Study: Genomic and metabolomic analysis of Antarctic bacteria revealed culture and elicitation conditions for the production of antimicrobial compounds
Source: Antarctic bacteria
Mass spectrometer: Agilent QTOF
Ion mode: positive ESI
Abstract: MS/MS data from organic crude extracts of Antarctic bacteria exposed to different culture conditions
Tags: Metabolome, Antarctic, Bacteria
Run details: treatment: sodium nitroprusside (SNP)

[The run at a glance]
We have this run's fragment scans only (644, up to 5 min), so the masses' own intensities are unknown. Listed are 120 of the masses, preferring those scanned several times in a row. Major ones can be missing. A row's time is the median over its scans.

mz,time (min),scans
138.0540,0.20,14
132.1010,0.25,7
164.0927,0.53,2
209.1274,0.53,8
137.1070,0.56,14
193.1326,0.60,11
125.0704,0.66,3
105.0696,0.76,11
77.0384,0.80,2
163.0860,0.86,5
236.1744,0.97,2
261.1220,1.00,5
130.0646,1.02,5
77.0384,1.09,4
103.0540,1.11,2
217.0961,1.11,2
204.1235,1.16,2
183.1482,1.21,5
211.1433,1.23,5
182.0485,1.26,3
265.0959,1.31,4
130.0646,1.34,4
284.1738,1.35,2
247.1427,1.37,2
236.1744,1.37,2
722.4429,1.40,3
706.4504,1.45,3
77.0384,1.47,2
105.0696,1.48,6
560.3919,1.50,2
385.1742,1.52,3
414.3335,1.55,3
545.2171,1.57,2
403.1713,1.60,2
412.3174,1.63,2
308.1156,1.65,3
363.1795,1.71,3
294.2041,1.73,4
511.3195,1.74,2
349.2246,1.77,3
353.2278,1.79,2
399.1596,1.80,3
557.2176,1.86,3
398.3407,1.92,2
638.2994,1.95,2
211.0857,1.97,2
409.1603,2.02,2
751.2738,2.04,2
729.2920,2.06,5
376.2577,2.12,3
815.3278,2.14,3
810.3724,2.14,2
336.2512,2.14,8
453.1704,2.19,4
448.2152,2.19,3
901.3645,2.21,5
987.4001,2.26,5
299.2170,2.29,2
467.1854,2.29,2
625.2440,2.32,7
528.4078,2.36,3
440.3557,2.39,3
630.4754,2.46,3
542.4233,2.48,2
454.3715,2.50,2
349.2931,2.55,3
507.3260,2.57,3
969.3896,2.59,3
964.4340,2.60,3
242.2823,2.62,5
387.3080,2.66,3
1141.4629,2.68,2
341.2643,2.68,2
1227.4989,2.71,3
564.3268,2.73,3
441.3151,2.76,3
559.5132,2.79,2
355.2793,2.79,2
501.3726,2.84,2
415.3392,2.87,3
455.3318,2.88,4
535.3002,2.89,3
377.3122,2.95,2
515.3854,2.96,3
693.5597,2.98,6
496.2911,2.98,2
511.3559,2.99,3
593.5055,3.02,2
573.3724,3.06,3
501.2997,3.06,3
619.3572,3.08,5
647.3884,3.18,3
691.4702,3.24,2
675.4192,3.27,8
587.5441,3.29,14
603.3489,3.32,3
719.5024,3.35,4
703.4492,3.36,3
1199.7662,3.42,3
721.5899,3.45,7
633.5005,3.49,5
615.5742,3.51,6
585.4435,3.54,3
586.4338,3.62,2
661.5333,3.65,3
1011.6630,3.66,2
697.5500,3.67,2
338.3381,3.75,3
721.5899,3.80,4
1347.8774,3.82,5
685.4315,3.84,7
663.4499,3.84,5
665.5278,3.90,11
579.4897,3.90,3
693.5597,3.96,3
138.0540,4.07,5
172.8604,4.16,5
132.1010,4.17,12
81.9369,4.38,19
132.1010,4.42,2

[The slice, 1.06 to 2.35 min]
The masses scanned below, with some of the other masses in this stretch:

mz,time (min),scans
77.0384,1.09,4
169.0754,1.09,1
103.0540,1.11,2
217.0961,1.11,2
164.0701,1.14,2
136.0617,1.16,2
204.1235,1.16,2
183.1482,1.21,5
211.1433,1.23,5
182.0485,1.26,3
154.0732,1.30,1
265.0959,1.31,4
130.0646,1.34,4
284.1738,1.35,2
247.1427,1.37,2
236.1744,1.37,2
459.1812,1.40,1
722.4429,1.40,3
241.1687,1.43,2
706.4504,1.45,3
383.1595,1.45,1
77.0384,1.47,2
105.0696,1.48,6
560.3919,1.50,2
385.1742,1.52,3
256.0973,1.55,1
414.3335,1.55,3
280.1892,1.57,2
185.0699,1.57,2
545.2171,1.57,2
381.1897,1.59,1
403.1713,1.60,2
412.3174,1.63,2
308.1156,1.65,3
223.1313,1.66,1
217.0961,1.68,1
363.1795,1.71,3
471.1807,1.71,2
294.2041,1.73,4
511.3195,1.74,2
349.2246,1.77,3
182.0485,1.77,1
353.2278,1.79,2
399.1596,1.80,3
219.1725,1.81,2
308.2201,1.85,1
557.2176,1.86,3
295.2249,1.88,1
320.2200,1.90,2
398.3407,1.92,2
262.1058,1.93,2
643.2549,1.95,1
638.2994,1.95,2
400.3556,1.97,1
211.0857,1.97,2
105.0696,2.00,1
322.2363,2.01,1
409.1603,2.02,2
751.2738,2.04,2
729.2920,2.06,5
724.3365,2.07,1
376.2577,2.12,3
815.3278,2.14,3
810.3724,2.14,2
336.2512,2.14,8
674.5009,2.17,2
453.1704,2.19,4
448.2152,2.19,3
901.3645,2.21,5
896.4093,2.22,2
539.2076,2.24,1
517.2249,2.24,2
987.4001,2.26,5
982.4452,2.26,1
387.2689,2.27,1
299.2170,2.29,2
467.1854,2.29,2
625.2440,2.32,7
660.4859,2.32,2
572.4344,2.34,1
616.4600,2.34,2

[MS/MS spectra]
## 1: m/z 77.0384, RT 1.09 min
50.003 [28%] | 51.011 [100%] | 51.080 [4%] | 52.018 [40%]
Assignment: Ion formula probably C6H5+. Possibly formed in the source. Some main peaks are unassigned, so the spectrum may be mixed.

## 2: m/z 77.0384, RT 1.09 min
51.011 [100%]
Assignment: Ion formula probably C6H5+. Possibly formed in the source. Some main peaks are unassigned, so the spectrum may be mixed.

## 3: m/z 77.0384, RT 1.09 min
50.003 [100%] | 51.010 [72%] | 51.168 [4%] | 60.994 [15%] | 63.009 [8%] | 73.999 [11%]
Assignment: Ion formula probably C6H5+. Possibly formed in the source. Some main peaks are unassigned, so the spectrum may be mixed.

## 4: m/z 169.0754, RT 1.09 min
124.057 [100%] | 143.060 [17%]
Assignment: Composition C11H9N2+; not identified further. This scan alone may not settle the call.

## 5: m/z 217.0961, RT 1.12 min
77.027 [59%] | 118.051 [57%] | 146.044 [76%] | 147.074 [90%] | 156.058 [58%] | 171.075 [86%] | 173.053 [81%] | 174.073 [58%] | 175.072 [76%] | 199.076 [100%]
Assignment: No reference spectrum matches. No confident formula.

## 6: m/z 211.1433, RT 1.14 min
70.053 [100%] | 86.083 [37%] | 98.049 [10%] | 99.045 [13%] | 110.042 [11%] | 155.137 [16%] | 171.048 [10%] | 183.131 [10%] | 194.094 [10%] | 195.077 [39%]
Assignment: Ion C11H19N2O2+, likely [M+H]+ of C11H18N2O2; structure open. This scan alone may not settle the call. Estimated probability 0.81.
Annotated peaks:
  99.045: C5H7O2+

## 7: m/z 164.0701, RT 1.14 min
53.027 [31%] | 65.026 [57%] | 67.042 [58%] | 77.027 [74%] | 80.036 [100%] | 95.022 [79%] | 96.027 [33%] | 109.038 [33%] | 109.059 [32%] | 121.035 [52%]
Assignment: Ion formula probably C9H10NO2+. This scan alone may not settle the call. Some main peaks are unassigned, so the spectrum may be mixed.

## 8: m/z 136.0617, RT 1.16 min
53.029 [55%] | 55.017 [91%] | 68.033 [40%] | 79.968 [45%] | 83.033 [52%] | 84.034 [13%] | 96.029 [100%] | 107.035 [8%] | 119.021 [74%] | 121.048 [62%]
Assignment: Ion formula probably C5H6N5+.

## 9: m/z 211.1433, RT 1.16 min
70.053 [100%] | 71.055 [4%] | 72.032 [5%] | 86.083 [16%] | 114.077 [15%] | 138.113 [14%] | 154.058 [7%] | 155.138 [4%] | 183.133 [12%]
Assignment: Ion C11H19N2O2+, likely [M+H]+ of C11H18N2O2; structure open. Estimated probability 0.86.

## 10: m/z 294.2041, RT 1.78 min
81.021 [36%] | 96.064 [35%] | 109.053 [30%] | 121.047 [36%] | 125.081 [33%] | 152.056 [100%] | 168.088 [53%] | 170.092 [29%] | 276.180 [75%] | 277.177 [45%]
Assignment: Ion formula probably C17H28NO3+. This scan alone may not settle the call. Some main peaks are unassigned, so the spectrum may be mixed.

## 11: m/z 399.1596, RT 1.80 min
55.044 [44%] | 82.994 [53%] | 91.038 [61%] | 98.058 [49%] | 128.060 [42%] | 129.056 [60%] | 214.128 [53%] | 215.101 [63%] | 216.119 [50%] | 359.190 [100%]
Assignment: Composition C17H28NaO9+; not identified further. This scan alone may not settle the call. Some main peaks are unassigned, so the spectrum may be mixed.

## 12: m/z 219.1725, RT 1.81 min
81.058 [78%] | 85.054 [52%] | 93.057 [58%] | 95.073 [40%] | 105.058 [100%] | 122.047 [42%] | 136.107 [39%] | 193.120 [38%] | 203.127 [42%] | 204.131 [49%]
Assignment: Ion formula probably C15H23O+. This scan alone may not settle the call. Some main peaks are unassigned, so the spectrum may be mixed.

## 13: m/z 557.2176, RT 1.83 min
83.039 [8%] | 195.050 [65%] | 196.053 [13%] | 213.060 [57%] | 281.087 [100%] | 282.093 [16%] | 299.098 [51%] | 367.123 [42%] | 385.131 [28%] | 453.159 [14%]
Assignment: [M+Na]+ of C24H38O13, probably CC(O)CC(=O)OC(C)CC(=O)OC(C)CC(=O)OC(C)CC(=O)OC(C)CC(=O)OC(C)CC(=O)O. Estimated probability 0.75. Likely class: Carboxylic acids and derivatives. This scan alone may not settle the call.
Candidates for C24H38O13 [M+Na]+, with the chance of each:
  CC(O)CC(=O)OC(C)CC(=O)OC(C)CC(=O)OC(C)CC(=O)OC(C)CC(=O)OC(C)CC(=O)O: 75%
  not listed: 25%
Annotated peaks:
  299.098: C10H19O10+
  281.087: C10H17O9+
  213.060: C6H13O8+
  195.050: C6H11O7+

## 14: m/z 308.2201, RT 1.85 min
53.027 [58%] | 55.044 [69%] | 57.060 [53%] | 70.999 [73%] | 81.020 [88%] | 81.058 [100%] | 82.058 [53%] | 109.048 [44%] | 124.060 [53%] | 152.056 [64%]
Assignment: Composition C18H30NO3+; not identified further. This scan alone may not settle the call. Some main peaks are unassigned, so the spectrum may be mixed.

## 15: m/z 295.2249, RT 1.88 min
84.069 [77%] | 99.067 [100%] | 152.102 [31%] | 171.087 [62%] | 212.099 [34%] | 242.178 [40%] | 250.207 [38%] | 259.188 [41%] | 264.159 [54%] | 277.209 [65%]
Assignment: Composition C18H31O3+; not identified further. This scan alone may not settle the call.

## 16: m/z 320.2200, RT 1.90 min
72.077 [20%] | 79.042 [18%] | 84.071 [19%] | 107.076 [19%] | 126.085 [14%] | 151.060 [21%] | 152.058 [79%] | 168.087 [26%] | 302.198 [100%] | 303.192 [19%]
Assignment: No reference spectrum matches. No confident formula. Precursor loses NH3 to 303.192.

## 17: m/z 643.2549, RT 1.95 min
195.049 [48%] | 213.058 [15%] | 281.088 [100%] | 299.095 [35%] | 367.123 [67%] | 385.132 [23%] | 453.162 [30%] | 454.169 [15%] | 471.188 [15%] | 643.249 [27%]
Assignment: [M+Na]+ of C28H44O15, probably CC(O)CC(=O)OC(C)CC(=O)OC(C)CC(=O)OC(C)CC(=O)OC(C)CC(=O)OC(C)CC(=O)OC(C)CC(=O)O. This scan alone may not settle the call. Estimated probability 0.75.
Candidates for C28H44O15 [M+Na]+, with the chance of each:
  CC(O)CC(=O)OC(C)CC(=O)OC(C)CC(=O)OC(C)CC(=O)OC(C)CC(=O)OC(C)CC(=O)OC(C)CC(=O)O: 75%
  not listed: 25%
Annotated peaks:
  643.249: C28H44NaO15+ precursor
  471.188: C22H31O11+
  453.162: C18H29O13+
  299.095: C10H19O10+
  281.088: C10H17O9+
  213.058: C6H13O8+
  195.049: C6H11O7+

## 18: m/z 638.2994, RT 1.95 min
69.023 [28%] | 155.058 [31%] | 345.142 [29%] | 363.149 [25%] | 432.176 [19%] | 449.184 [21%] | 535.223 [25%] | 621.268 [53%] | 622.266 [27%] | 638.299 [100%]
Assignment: Elutes with scan 17, and the two masses fit one molecule, C28H44O15, as [M+Na]+ there and [M+NH4]+ here. That would make the ion C28H48NO15+.
Annotated peaks:
  638.299: C28H48NO15+ precursor
  622.266: C27H44NO15+
  621.268: C28H45O15+
  449.184: C16H33O14+
  363.149: C12H27O12+

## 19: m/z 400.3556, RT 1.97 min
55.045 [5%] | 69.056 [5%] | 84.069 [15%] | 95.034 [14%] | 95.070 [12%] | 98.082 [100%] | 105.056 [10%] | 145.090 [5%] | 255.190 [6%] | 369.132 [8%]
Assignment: Ion formula probably C27H46NO+. This scan alone may not settle the call.

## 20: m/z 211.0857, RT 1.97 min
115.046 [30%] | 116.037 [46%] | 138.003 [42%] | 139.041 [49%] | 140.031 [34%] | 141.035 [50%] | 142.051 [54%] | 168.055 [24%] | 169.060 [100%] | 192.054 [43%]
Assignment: Ion formula probably C13H11N2O+. This scan alone may not settle the call. Some main peaks are unassigned, so the spectrum may be mixed.

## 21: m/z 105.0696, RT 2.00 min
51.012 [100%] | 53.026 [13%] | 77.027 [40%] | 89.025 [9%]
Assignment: Composition C8H9+; not identified further. This scan alone may not settle the call. Some main peaks are unassigned, so the spectrum may be mixed.

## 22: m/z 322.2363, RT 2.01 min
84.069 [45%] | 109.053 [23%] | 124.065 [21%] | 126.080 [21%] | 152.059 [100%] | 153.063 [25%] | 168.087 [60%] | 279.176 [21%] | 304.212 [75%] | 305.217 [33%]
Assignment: Ion formula probably C19H32NO3+. This scan alone may not settle the call. Some main peaks are unassigned, so the spectrum may be mixed.

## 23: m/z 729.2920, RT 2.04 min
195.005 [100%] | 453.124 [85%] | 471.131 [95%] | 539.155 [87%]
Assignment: Ion C32H50NaO17+, likely [M+Na]+ of C32H50O17; structure open. This scan alone may not settle the call. Estimated probability 0.89.
Candidates for C32H50O17 [M+Na]+, with the chance of each:
  CC(O)CC(=O)OC(C)CC(=O)OC(C)CC(=O)OC(C)CC(=O)OC(C)CC(=O)OC(C)CC(=O)OC(C)CC(=O)OC(C)CC(=O)O (in silico): 19%
  not listed: 81%

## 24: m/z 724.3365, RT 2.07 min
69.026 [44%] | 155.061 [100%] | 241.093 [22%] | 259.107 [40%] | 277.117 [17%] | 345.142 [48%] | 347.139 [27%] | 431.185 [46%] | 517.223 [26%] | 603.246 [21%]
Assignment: Comes out with scan 23, and the two masses fit one molecule, C32H50O17, as [M+Na]+ there and [M+NH4]+ here. That would make the ion C32H54NO17+.
Annotated peaks:
  603.246: C24H43O17+
  517.223: C24H37O12+
  347.139: C26H19O+

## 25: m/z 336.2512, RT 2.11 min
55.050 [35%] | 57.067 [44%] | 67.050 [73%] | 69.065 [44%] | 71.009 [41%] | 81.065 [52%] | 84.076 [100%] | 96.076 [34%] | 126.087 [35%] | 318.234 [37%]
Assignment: Composition C20H34NO3+; not identified further. This scan alone may not settle the call. Some main peaks are unassigned, so the spectrum may be mixed.

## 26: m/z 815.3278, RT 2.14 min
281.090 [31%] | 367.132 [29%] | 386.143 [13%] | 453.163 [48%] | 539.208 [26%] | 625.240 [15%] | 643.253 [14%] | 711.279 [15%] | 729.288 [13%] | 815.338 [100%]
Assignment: [M+Na]+ of C36H56O19, probably CC(O)CC(=O)OC(C)CC(=O)OC(C)CC(=O)OC(C)CC(=O)OC(C)CC(=O)OC(C)CC(=O)OC(C)CC(=O)OC(C)CC(=O)OC(C)CC(=O)O. Estimated probability 0.74. Likely class: Carboxylic acids and derivatives. This scan alone may not settle the call.
Candidates for C36H56O19 [M+Na]+, with the chance of each:
  CC(O)CC(=O)OC(C)CC(=O)OC(C)CC(=O)OC(C)CC(=O)OC(C)CC(=O)OC(C)CC(=O)OC(C)CC(=O)OC(C)CC(=O)OC(C)CC(=O)O: 74%
  not listed: 26%
Annotated peaks:
  815.338: C36H56NaO19+ precursor
  625.240: C28H42NaO14+
  453.163: C18H29O13+

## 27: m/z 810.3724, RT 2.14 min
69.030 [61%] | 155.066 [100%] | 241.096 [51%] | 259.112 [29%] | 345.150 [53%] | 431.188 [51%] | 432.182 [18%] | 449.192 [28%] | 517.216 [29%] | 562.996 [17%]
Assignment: Appears at about the same time as scan 26, and together they fit one molecule, C36H56O19, as [M+Na]+ there and [M+NH4]+ here. So this ion is probably C36H60NO19+.
Annotated peaks:
  259.112: C19H15O+

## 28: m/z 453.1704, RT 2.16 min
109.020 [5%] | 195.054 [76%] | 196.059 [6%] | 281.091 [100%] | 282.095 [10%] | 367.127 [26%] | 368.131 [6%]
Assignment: Composition C20H30NaO10+; not identified further. This scan alone may not settle the call. Some main peaks are unassigned, so the spectrum may be mixed.

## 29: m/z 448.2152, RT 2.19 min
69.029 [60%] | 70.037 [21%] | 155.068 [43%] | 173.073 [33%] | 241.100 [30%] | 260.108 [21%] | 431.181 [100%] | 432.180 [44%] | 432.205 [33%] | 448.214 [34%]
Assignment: Composition C20H34NO10+; not identified further. This scan alone may not settle the call. Some main peaks are unassigned, so the spectrum may be mixed.

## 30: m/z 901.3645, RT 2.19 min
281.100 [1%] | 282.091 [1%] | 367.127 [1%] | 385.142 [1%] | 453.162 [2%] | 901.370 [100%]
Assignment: [M+Na]+ of C40H62O21, probably CC(O)CC(=O)OC(C)CC(=O)OC(C)CC(=O)OC(C)CC(=O)OC(C)CC(=O)OC(C)CC(=O)OC(C)CC(=O)OC(C)CC(=O)OC(C)CC(=O)OC(C)CC(=O)O. This scan alone may not settle the call. Estimated probability 0.71.
Candidates for C40H62O21 [M+Na]+, with the chance of each:
  CC(O)CC(=O)OC(C)CC(=O)OC(C)CC(=O)OC(C)CC(=O)OC(C)CC(=O)OC(C)CC(=O)OC(C)CC(=O)OC(C)CC(=O)OC(C)CC(=O)OC(C)CC(=O)O: 71%
  not listed: 29%

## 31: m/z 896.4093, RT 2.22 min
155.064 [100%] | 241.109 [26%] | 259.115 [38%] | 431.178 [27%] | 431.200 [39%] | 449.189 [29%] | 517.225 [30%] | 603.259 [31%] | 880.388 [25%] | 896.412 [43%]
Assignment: Appears at about the same time as scan 30, and the two masses fit one molecule, C40H62O21, as [M+Na]+ there and [M+NH4]+ here. So this ion is probably C40H66NO21+.
Annotated peaks:
  896.412: C40H66NO21+ precursor
  603.259: C28H43O14+
  517.225: C24H37O12+
  431.200: C31H27O2+
  259.115: C12H19O6+

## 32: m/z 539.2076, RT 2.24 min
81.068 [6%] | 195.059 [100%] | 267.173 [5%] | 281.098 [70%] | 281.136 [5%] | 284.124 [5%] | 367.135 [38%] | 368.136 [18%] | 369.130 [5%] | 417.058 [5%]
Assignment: Composition C24H36NaO12+; not identified further.

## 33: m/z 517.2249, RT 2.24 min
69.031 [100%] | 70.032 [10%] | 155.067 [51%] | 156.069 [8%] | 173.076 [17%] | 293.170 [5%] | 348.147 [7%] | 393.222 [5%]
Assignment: Composition C24H37O12+; not identified further. This scan alone may not settle the call. Some main peaks are unassigned, so the spectrum may be mixed.

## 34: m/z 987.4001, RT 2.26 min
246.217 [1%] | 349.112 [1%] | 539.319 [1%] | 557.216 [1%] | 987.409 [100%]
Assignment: Ion C44H68NaO23+, likely [M+Na]+ of C44H68O23; structure open. Estimated probability 0.89. Likely class: Carboxylic acids and derivatives. This scan alone may not settle the call.
Candidates for C44H68O23 [M+Na]+, with the chance of each:
  CC(O)CC(=O)OC(C)CC(=O)OC(C)CC(=O)OC(C)CC(=O)OC(C)CC(=O)OC(C)CC(=O)OC(C)CC(=O)OC(C)CC(=O)OC(C)CC(=O)OC(C)CC(=O)OC(C)CC(=O)O (in silico): 16%
  not listed: 84%

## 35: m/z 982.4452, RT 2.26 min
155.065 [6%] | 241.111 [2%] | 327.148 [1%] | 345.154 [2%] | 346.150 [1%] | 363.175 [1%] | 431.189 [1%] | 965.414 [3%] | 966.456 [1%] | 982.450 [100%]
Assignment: Comes out with scan 34, and together they fit one molecule, C44H68O23, as [M+Na]+ there and [M+NH4]+ here. That would make the ion C44H72NO23+.
Candidates for C44H68O23 [M+NH4]+, with the chance of each:
  CC(O)CC(=O)OC(C)CC(=O)OC(C)CC(=O)OC(C)CC(=O)OC(C)CC(=O)OC(C)CC(=O)OC(C)CC(=O)OC(C)CC(=O)OC(C)CC(=O)OC(C)CC(=O)OC(C)CC(=O)O (in silico): 15%
  not listed: 85%
Annotated peaks:
  982.450: C44H72NO23+ precursor
  965.414: C44H69O23+
  431.189: C20H31O10+
  363.175: C27H23O+
  346.150: C15H24NO8+
  345.154: C16H25O8+

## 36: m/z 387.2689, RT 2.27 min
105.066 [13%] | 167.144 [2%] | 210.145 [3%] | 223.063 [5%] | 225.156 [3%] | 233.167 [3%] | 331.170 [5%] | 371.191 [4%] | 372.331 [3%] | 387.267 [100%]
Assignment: Ion formula probably C19H40NaO6+. This ion alone may not settle the call.

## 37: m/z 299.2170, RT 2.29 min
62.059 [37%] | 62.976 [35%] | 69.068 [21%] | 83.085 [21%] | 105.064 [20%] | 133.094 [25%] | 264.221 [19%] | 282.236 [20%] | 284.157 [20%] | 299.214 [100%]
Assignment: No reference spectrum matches. No confident formula. Fragments with one fitting formula: 83.085 C6H11+, 62.059 C2H8NO+.

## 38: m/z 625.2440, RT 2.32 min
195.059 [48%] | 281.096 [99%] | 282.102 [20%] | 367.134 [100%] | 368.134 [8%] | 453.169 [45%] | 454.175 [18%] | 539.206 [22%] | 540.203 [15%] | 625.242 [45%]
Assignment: [M+Na]+ of C28H42O14; best candidate, uncertain: CC1CC(=O)OC(C)CC(=O)OC(C)CC(=O)OC(C)CC(=O)OC(C)CC(=O)OC(C)CC(=O)OC(C)CC(=O)O1. Estimated probability 0.58.
Candidates for C28H42O14 [M+Na]+, with the chance of each:
  CC1CC(=O)OC(C)CC(=O)OC(C)CC(=O)OC(C)CC(=O)OC(C)CC(=O)OC(C)CC(=O)OC(C)CC(=O)O1: 58%
  CCC1OC(=O)C(CC)OC(=O)C(CC)OC(=O)C(CC)OC(=O)C(CC)OC(=O)C(CC)OC(=O)C(CC)OC1=O: 6%
  not listed: 36%
Annotated peaks:
  625.242: C28H42NaO14+ precursor
  453.169: C20H30NaO10+

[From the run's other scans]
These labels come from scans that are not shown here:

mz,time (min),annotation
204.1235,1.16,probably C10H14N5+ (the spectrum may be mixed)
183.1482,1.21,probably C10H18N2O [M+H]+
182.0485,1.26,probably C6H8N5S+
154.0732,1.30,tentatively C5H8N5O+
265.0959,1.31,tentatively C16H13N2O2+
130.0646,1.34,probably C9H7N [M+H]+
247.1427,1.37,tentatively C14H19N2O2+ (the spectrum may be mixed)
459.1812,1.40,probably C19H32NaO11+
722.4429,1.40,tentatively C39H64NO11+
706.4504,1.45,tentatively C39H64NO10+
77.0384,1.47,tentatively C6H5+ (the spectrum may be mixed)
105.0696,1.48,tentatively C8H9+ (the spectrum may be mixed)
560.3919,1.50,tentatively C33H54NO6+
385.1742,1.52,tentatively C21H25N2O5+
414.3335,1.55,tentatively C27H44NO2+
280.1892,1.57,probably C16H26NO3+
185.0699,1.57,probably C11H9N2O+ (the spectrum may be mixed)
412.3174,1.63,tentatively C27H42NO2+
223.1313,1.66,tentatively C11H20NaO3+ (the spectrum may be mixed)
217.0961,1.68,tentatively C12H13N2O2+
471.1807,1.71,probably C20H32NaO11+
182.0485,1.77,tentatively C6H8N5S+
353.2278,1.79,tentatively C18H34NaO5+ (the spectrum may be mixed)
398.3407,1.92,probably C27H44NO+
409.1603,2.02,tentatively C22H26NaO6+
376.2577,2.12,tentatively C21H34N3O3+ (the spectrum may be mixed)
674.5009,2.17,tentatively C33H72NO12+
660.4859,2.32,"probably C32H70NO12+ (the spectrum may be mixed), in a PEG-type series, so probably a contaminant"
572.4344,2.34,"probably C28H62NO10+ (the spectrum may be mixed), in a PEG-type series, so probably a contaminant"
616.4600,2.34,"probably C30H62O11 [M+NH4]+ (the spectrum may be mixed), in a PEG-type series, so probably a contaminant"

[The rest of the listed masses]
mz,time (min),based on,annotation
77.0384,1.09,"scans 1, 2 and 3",tentatively C6H5+ (the spectrum may be mixed)
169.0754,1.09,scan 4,probably C11H9N2+
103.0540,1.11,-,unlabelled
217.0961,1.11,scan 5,unlabelled
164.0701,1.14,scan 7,tentatively C9H10NO2+ (the spectrum may be mixed)
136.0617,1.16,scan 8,tentatively C5H6N5+
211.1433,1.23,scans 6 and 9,probably C11H18N2O2 [M+H]+
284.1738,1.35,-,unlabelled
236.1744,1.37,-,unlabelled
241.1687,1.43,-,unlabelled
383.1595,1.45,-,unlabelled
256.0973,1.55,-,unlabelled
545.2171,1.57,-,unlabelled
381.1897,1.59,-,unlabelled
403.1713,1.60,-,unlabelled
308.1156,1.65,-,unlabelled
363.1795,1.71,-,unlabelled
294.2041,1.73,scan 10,tentatively C17H28NO3+ (the spectrum may be mixed)
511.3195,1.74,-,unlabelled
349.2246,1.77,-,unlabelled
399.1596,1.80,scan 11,probably C17H28NaO9+ (the spectrum may be mixed)
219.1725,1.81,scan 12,tentatively C15H23O+ (the spectrum may be mixed)
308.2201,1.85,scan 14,probably C18H30NO3+ (the spectrum may be mixed)
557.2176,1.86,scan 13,"likely CC(O)CC(=O)OC(C)CC(=O)OC(C)CC(=O)OC(C)CC(=O)OC(C)CC(=O)OC(C)CC(=O)O, C24H38O13 [M+Na]+, usually a lab contaminant"
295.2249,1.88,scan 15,probably C18H31O3+
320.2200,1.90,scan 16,unlabelled
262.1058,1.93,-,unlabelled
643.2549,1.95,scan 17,"likely CC(O)CC(=O)OC(C)CC(=O)OC(C)CC(=O)OC(C)CC(=O)OC(C)CC(=O)OC(C)CC(=O)OC(C)CC(=O)O, C28H44O15 [M+Na]+, usually a lab contaminant"
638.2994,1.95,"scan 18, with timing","probably [M+NH4]+ of the molecule that gives 643.2549 (C28H44O15), usually a lab contaminant"
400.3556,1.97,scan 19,tentatively C27H46NO+
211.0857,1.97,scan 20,tentatively C13H11N2O+ (the spectrum may be mixed)
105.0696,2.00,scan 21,probably C8H9+ (the spectrum may be mixed)
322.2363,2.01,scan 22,tentatively C19H32NO3+ (the spectrum may be mixed)
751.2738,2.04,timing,probably [M+2Na-H]+ of the molecule that gives 729.2920 (C32H50O17)
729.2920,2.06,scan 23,probably C32H50O17 [M+Na]+
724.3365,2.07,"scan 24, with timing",probably [M+NH4]+ of the molecule that gives 729.2920 (C32H50O17)
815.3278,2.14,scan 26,"likely CC(O)CC(=O)OC(C)CC(=O)OC(C)CC(=O)OC(C)CC(=O)OC(C)CC(=O)OC(C)CC(=O)OC(C)CC(=O)OC(C)CC(=O)OC(C)CC(=O)O, C36H56O19 [M+Na]+, usually a lab contaminant"
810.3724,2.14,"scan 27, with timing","probably [M+NH4]+ of the molecule that gives 815.3278 (C36H56O19), usually a lab contaminant"
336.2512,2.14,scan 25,probably C20H34NO3+ (the spectrum may be mixed)
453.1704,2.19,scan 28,probably C20H30NaO10+ (the spectrum may be mixed)
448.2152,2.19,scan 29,probably C20H34NO10+ (the spectrum may be mixed)
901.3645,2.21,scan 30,"likely CC(O)CC(=O)OC(C)CC(=O)OC(C)CC(=O)OC(C)CC(=O)OC(C)CC(=O)OC(C)CC(=O)OC(C)CC(=O)OC(C)CC(=O)OC(C)CC(=O)OC(C)CC(=O)O, C40H62O21 [M+Na]+"
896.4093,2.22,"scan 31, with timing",probably [M+NH4]+ of the molecule that gives 901.3645 (C40H62O21)
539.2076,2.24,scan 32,probably C24H36NaO12+
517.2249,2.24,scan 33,probably C24H37O12+ (the spectrum may be mixed)
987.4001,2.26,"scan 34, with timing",probably [M+Na]+ of the molecule that gives 982.4452 (C44H68O23)
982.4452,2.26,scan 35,probably C44H68O23 [M+NH4]+
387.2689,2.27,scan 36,tentatively C19H40NaO6+
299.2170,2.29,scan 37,unlabelled
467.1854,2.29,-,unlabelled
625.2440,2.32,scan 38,"tentatively CC1CC(=O)OC(C)CC(=O)OC(C)CC(=O)OC(C)CC(=O)OC(C)CC(=O)OC(C)CC(=O)OC(C)CC(=O)O1, C28H42O14 [M+Na]+, usually a lab contaminant"

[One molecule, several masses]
- At 1.95 min, 2 masses probably come from one molecule, likely CC(O)CC(=O)OC(C)CC(=O)OC(C)CC(=O)OC(C)CC(=O)OC(C)CC(=O)OC(C)CC(=O)OC(C)CC(=O)O (C28H44O15), usually a lab contaminant: 643.2549 [M+Na]+ and 638.2994 [M+NH4]+.
- At 2.06 min, 3 masses probably come from one molecule, C32H50O17: 729.2920 [M+Na]+, 724.3365 [M+NH4]+ and 751.2738 [M+2Na-H]+.
- At 2.14 min, 2 masses probably come from one molecule, likely CC(O)CC(=O)OC(C)CC(=O)OC(C)CC(=O)OC(C)CC(=O)OC(C)CC(=O)OC(C)CC(=O)OC(C)CC(=O)OC(C)CC(=O)OC(C)CC(=O)O (C36H56O19), usually a lab contaminant: 815.3278 [M+Na]+ and 810.3724 [M+NH4]+.
- At 2.21 min, 2 masses probably come from one molecule, likely CC(O)CC(=O)OC(C)CC(=O)OC(C)CC(=O)OC(C)CC(=O)OC(C)CC(=O)OC(C)CC(=O)OC(C)CC(=O)OC(C)CC(=O)OC(C)CC(=O)OC(C)CC(=O)O (C40H62O21): 901.3645 [M+Na]+ and 896.4093 [M+NH4]+.
- At 2.26 min, 2 masses probably come from one molecule, C44H68O23: 982.4452 [M+NH4]+ and 987.4001 [M+Na]+.